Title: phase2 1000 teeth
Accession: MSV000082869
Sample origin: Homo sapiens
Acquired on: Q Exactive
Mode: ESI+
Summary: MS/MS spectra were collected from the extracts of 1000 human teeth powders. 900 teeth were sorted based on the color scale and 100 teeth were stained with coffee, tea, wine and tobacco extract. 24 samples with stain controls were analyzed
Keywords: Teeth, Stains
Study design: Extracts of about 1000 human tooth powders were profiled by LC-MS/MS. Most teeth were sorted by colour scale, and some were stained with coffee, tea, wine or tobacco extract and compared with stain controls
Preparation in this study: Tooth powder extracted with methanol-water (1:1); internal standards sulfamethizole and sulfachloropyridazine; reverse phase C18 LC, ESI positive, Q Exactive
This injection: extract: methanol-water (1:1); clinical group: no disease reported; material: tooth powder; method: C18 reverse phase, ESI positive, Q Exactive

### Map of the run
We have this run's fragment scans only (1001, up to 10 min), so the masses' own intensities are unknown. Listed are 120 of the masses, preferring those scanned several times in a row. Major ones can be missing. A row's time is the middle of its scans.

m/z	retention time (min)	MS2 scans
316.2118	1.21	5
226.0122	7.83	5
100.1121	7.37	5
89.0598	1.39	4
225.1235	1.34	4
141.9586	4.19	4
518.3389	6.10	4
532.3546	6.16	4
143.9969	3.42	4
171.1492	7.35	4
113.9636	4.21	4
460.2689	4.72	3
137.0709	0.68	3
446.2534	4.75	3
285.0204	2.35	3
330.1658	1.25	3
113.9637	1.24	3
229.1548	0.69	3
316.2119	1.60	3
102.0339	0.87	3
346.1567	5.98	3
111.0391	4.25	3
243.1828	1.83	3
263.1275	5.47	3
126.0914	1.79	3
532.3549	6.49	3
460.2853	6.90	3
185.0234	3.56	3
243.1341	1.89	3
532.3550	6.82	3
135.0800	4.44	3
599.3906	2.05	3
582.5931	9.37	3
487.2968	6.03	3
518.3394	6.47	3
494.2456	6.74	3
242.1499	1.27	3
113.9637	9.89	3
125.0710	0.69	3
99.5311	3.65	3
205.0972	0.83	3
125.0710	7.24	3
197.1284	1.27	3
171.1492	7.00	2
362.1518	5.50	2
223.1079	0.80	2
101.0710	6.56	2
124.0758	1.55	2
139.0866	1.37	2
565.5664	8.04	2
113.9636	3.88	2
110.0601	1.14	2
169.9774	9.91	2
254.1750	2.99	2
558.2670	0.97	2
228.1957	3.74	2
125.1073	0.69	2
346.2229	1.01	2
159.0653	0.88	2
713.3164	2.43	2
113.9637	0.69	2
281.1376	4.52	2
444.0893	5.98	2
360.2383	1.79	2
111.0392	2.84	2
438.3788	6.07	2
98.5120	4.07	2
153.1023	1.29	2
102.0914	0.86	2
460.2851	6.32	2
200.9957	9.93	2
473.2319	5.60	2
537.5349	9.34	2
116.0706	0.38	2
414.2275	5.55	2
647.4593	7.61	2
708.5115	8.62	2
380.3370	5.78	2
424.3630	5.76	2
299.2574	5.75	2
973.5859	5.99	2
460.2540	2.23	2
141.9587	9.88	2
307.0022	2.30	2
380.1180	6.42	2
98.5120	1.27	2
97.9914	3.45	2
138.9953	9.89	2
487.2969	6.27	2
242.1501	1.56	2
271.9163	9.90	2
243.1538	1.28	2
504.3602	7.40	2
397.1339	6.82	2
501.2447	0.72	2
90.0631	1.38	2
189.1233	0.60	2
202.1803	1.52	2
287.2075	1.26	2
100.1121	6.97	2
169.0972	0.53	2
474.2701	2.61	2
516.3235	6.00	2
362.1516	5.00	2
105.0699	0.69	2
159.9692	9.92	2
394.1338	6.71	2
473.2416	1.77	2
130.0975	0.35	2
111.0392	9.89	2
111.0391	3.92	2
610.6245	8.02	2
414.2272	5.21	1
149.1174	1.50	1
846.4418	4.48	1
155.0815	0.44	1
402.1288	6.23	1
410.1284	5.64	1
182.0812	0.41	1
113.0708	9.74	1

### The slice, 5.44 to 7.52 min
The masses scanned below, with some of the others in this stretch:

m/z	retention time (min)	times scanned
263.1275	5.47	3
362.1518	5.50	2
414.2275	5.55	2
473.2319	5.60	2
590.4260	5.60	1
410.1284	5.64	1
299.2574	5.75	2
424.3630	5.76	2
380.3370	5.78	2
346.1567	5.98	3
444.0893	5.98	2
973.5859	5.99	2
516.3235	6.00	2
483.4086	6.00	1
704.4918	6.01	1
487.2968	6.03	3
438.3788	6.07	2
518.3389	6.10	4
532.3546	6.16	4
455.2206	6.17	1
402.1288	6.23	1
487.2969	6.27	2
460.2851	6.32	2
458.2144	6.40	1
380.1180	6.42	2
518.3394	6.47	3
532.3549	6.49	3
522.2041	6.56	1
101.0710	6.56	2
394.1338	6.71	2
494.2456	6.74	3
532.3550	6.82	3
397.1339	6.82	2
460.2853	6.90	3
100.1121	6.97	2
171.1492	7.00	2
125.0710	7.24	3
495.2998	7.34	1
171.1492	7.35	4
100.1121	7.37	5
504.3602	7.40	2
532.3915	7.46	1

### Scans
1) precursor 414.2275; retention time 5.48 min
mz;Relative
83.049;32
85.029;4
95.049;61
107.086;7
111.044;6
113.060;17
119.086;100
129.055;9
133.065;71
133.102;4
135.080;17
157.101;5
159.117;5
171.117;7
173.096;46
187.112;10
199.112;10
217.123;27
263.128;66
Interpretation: Ion formula C24H32NO5+; adduct and structure open. Estimated probability 0.97.
Peaks: 263.128 C15H19O4+ | 217.123 C14H17O2+ | 199.112 C14H15O+ | 187.112 C13H15O+ | 173.096 C12H13O+ | 171.117 C13H15+ | 159.117 C12H15+ | 157.101 C12H13+ | 135.080 C9H11O+ | 133.102 C10H13+ | 133.065 C9H9O+ | 129.055 C6H9O3+ | 119.086 C9H11+ | 113.060 C6H9O2+ | 111.044 C6H7O2+ | 107.086 C8H11+ | 95.049 C6H7O+ | 83.049 C5H7O+

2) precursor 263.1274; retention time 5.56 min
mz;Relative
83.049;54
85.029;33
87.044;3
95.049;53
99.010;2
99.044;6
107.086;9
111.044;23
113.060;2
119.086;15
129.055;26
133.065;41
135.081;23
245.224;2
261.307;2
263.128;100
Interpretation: Ion formula C15H19O4+; adduct and structure open. Estimated probability 1.00.
Peaks: 263.128 C15H19O4+ (precursor) | 135.081 C9H11O+ | 133.065 C9H9O+ | 129.055 C6H9O3+ | 119.086 C9H11+ | 111.044 C6H7O2+ | 107.086 C8H11+ | 99.044 C5H7O2+ | 95.049 C6H7O+ | 87.044 C4H7O2+ | 85.029 C4H5O2+ | 83.049 C5H7O+

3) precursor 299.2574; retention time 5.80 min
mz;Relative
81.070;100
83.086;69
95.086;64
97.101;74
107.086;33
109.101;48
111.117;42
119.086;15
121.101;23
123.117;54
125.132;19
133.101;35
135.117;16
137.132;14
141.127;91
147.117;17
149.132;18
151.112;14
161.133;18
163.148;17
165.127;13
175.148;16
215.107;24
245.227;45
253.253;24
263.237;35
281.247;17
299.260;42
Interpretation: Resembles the [M+H]+ spectrum of FA 18:2 (m/z 281.2475); the precursor differs by +H2O. 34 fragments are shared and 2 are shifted. That gives C18H35O3+. Likely change: water added: a hydrated form, or a less dehydrated ion of the same compound. Treat the relationship as a lead only.
Peaks: 299.260 C18H35O3+ (precursor) | 281.247 C18H33O2+ (loss of H2O) | 263.237 C18H31O+ (loss of 2 H2O) | 245.227 C18H29+ (loss of 3 H2O) | 163.148 C12H19+ | 161.133 C12H17+ | 151.112 C10H15O+ | 149.132 C11H17+ | 147.117 C11H15+ | 141.127 C9H17O+ | 137.132 C10H17+ | 135.117 C10H15+ | 133.101 C10H13+ | 125.132 C9H17+ | 123.117 C9H15+ | 121.101 C9H13+ | 119.086 C9H11+ | 111.117 C8H15+ | 109.101 C8H13+ | 107.086 C8H11+ | 97.101 C7H13+ | 95.086 C7H11+ | 83.086 C6H11+ | 81.070 C6H9+

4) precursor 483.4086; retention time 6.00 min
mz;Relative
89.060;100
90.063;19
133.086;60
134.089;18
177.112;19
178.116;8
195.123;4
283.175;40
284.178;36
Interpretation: Ion C25H56NO7+, likely [M+NH4]+ of C25H52O7; structure open. Estimated probability 0.84. Likely class: Organooxygen compounds. What was isolated is the M+1 isotope of that ion.

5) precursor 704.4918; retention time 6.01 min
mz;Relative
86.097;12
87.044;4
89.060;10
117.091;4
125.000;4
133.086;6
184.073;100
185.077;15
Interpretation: By mass alone: 133.086 C6H13O3+, 89.060 C4H9O2+, 86.097 C5H12N+.

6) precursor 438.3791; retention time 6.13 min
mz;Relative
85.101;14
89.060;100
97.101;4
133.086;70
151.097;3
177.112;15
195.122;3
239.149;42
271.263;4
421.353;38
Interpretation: Ion C23H52NO6+, likely [M+NH4]+ of C23H48O6; structure open. Estimated probability 0.98. Likely class: Organooxygen compounds.
Peaks: 421.353 C23H49O6+ (loss of NH3) | 239.149 C10H23O6+ | 85.101 C6H13+

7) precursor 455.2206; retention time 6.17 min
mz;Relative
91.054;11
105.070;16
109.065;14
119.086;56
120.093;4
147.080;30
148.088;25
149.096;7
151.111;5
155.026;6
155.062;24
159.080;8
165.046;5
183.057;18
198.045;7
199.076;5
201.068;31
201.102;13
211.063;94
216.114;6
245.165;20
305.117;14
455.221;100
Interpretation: Ion formula probably C25H32ClN4O2+. Estimated probability 0.84.
Peaks: 455.221 C25H32ClN4O2+ (precursor) | 305.117 C15H18ClN4O+ | 245.165 C15H21N2O+ | 211.063 C10H12ClN2O+ | 201.102 C12H13N2O+ | 201.068 C10H14ClO2+ | 199.076 C13H11O2+ | 183.057 C10H12ClO+ | 165.046 C10H10Cl+ | 159.080 C11H11O+ | 155.062 C9H12Cl+ | 155.026 C8H8ClO+ | 151.111 C10H15O+ | 149.096 C10H13O+ | 148.088 C7H15ClN+ | 147.080 C10H11O+ | 119.086 C9H11+ | 109.065 C7H9O+ | 105.070 C8H9+ | 91.054 C7H7+

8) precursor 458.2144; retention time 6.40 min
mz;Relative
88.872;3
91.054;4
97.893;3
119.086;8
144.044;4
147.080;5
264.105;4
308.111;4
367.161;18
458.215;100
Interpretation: By mass alone: 119.086 C9H11+, 91.054 C7H7+. Candidate ion formulas, none certain: C23H33NNaO7+ 0.36.

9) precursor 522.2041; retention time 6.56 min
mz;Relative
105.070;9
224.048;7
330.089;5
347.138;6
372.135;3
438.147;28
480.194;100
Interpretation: Neutral losses: C2H2O to 480.194. By mass alone: 105.070 C8H9+.

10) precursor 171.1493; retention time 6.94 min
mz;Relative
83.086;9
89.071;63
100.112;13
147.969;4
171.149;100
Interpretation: Ion C9H19N2O+, likely [M+H]+ of C9H18N2O; structure open. Estimated probability 0.98.
Ranked candidates for C9H18N2O [M+H]+: 1-Cyclohexyl-3-ethylurea, CCNC(=O)NC1CCCCC1 (0.24) | 2-amino-N-cyclohexylpropanamide, CC(N)C(=O)NC1CCCCC1 (0.07) | not listed (0.69)
Peaks: 171.149 C9H19N2O+ (precursor) | 100.112 C6H14N+ (loss of C3H5NO) | 89.071 C3H9N2O+ (loss of C6H10) | 83.086 C6H11+ (loss of C3H8N2O)

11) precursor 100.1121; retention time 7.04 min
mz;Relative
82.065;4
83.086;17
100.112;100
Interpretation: Ion formula C6H14N+; adduct and structure open. Estimated probability 1.00.
Peaks: 100.112 C6H14N+ (precursor) | 83.086 C6H11+ (loss of NH3)

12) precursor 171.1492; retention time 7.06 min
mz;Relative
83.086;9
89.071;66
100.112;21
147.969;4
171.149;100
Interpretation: Ion C9H19N2O+, likely [M+H]+ of C9H18N2O; structure open. Estimated probability 0.98.
Ranked candidates for C9H18N2O [M+H]+: 1-Cyclohexyl-3-ethylurea, CCNC(=O)NC1CCCCC1 (0.24) | 2-amino-N-cyclohexylpropanamide, CC(N)C(=O)NC1CCCCC1 (0.07) | not listed (0.69)
Peaks: 171.149 C9H19N2O+ (precursor) | 100.112 C6H14N+ (loss of C3H5NO) | 89.071 C3H9N2O+ (loss of C6H10) | 83.086 C6H11+ (loss of C3H8N2O)

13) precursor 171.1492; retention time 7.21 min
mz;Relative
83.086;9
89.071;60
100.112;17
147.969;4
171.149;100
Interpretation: Ion C9H19N2O+, likely [M+H]+ of C9H18N2O; structure open. Estimated probability 0.98.
Ranked candidates for C9H18N2O [M+H]+: 1-Cyclohexyl-3-ethylurea, CCNC(=O)NC1CCCCC1 (0.24) | 2-amino-N-cyclohexylpropanamide, CC(N)C(=O)NC1CCCCC1 (0.07) | not listed (0.69)
Peaks: 171.149 C9H19N2O+ (precursor) | 100.112 C6H14N+ (loss of C3H5NO) | 89.071 C3H9N2O+ (loss of C6H10) | 83.086 C6H11+ (loss of C3H8N2O)

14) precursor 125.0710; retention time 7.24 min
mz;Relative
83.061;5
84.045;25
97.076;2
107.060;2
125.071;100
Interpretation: Ion formula C6H9N2O+; adduct and structure open. Estimated probability 1.00.
Peaks: 125.071 C6H9N2O+ (precursor) | 107.060 C6H7N2+ (loss of H2O) | 97.076 C5H9N2+ (loss of CO) | 84.045 C4H6NO+ (loss of C2H3N) | 83.061 C4H7N2+ (loss of C2H2O)

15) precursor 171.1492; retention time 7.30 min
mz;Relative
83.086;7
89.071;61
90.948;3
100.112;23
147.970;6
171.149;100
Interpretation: Ion C9H19N2O+, likely [M+H]+ of C9H18N2O; structure open. Estimated probability 0.98.
Ranked candidates for C9H18N2O [M+H]+: 1-Cyclohexyl-3-ethylurea, CCNC(=O)NC1CCCCC1 (0.24) | 2-amino-N-cyclohexylpropanamide, CC(N)C(=O)NC1CCCCC1 (0.07) | not listed (0.69)
Peaks: 171.149 C9H19N2O+ (precursor) | 100.112 C6H14N+ (loss of C3H5NO) | 89.071 C3H9N2O+ (loss of C6H10) | 83.086 C6H11+ (loss of C3H8N2O)

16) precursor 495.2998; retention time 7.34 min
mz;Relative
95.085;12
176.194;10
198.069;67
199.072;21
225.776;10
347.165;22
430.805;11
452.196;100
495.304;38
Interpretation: Ion formula probably C29H45NaO3P+. This ion alone may not settle the call.

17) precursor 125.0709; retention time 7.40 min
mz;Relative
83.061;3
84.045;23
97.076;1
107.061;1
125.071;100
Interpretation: Ion formula C6H9N2O+; adduct and structure open. Estimated probability 1.00.
Peaks: 125.071 C6H9N2O+ (precursor) | 97.076 C5H9N2+ (loss of CO) | 84.045 C4H6NO+ (loss of C2H3N) | 83.061 C4H7N2+ (loss of C2H2O)

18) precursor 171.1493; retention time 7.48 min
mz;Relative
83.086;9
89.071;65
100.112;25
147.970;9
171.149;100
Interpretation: Ion C9H19N2O+, likely [M+H]+ of C9H18N2O; structure open. Estimated probability 0.98.
Ranked candidates for C9H18N2O [M+H]+: 1-Cyclohexyl-3-ethylurea, CCNC(=O)NC1CCCCC1 (0.24) | 2-amino-N-cyclohexylpropanamide, CC(N)C(=O)NC1CCCCC1 (0.07) | not listed (0.69)
Peaks: 171.149 C9H19N2O+ (precursor) | 100.112 C6H14N+ (loss of C3H5NO) | 89.071 C3H9N2O+ (loss of C6H10) | 83.086 C6H11+ (loss of C3H8N2O)

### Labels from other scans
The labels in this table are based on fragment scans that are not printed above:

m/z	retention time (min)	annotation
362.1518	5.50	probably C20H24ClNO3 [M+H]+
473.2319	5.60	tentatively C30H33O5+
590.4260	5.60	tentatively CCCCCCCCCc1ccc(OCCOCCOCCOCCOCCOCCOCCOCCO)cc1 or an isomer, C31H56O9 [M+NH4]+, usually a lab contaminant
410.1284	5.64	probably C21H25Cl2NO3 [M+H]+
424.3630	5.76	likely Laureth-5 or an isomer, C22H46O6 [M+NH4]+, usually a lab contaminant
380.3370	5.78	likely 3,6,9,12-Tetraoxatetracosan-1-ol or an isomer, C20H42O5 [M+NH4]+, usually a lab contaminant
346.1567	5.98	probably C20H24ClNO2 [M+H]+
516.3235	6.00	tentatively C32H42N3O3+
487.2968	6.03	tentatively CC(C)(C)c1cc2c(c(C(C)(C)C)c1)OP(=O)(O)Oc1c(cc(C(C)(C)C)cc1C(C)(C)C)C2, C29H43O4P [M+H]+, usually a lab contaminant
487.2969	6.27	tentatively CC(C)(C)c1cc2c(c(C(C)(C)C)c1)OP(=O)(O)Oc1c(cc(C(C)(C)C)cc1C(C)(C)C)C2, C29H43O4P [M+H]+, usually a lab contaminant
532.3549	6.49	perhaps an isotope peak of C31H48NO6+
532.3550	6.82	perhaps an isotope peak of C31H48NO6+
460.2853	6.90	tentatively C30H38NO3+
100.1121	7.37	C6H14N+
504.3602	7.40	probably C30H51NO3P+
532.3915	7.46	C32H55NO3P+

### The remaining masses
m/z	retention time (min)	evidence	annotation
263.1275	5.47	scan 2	C15H19O4+
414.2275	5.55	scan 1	C24H32NO5+
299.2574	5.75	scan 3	C18H35O3+
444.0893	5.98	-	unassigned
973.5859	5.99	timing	probably [2M+H]+ of the molecule that gives 487.2968 (C29H43O4P), usually a lab contaminant
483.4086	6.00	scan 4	perhaps an isotope peak of C25H56NO7+
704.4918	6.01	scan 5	unassigned
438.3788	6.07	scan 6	probably C23H48O6 [M+NH4]+
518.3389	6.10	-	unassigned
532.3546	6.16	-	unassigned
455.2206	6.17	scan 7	tentatively C25H32ClN4O2+
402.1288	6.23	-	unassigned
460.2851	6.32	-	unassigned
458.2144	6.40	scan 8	unassigned
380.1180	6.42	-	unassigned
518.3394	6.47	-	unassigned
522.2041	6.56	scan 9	unassigned
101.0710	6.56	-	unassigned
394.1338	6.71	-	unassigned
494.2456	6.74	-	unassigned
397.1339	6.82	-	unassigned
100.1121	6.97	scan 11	C6H14N+
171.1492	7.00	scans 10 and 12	probably C9H18N2O [M+H]+
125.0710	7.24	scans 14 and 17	C6H9N2O+
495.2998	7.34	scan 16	tentatively C29H45NaO3P+
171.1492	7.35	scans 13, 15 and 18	probably C9H18N2O [M+H]+

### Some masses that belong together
- At 6.03 min, 2 masses probably come from one molecule, tentatively CC(C)(C)c1cc2c(c(C(C)(C)C)c1)OP(=O)(O)Oc1c(cc(C(C)(C)C)cc1C(C)(C)C)C2 (C29H43O4P), usually a lab contaminant: 487.2968 [M+H]+ and 973.5859 [2M+H]+.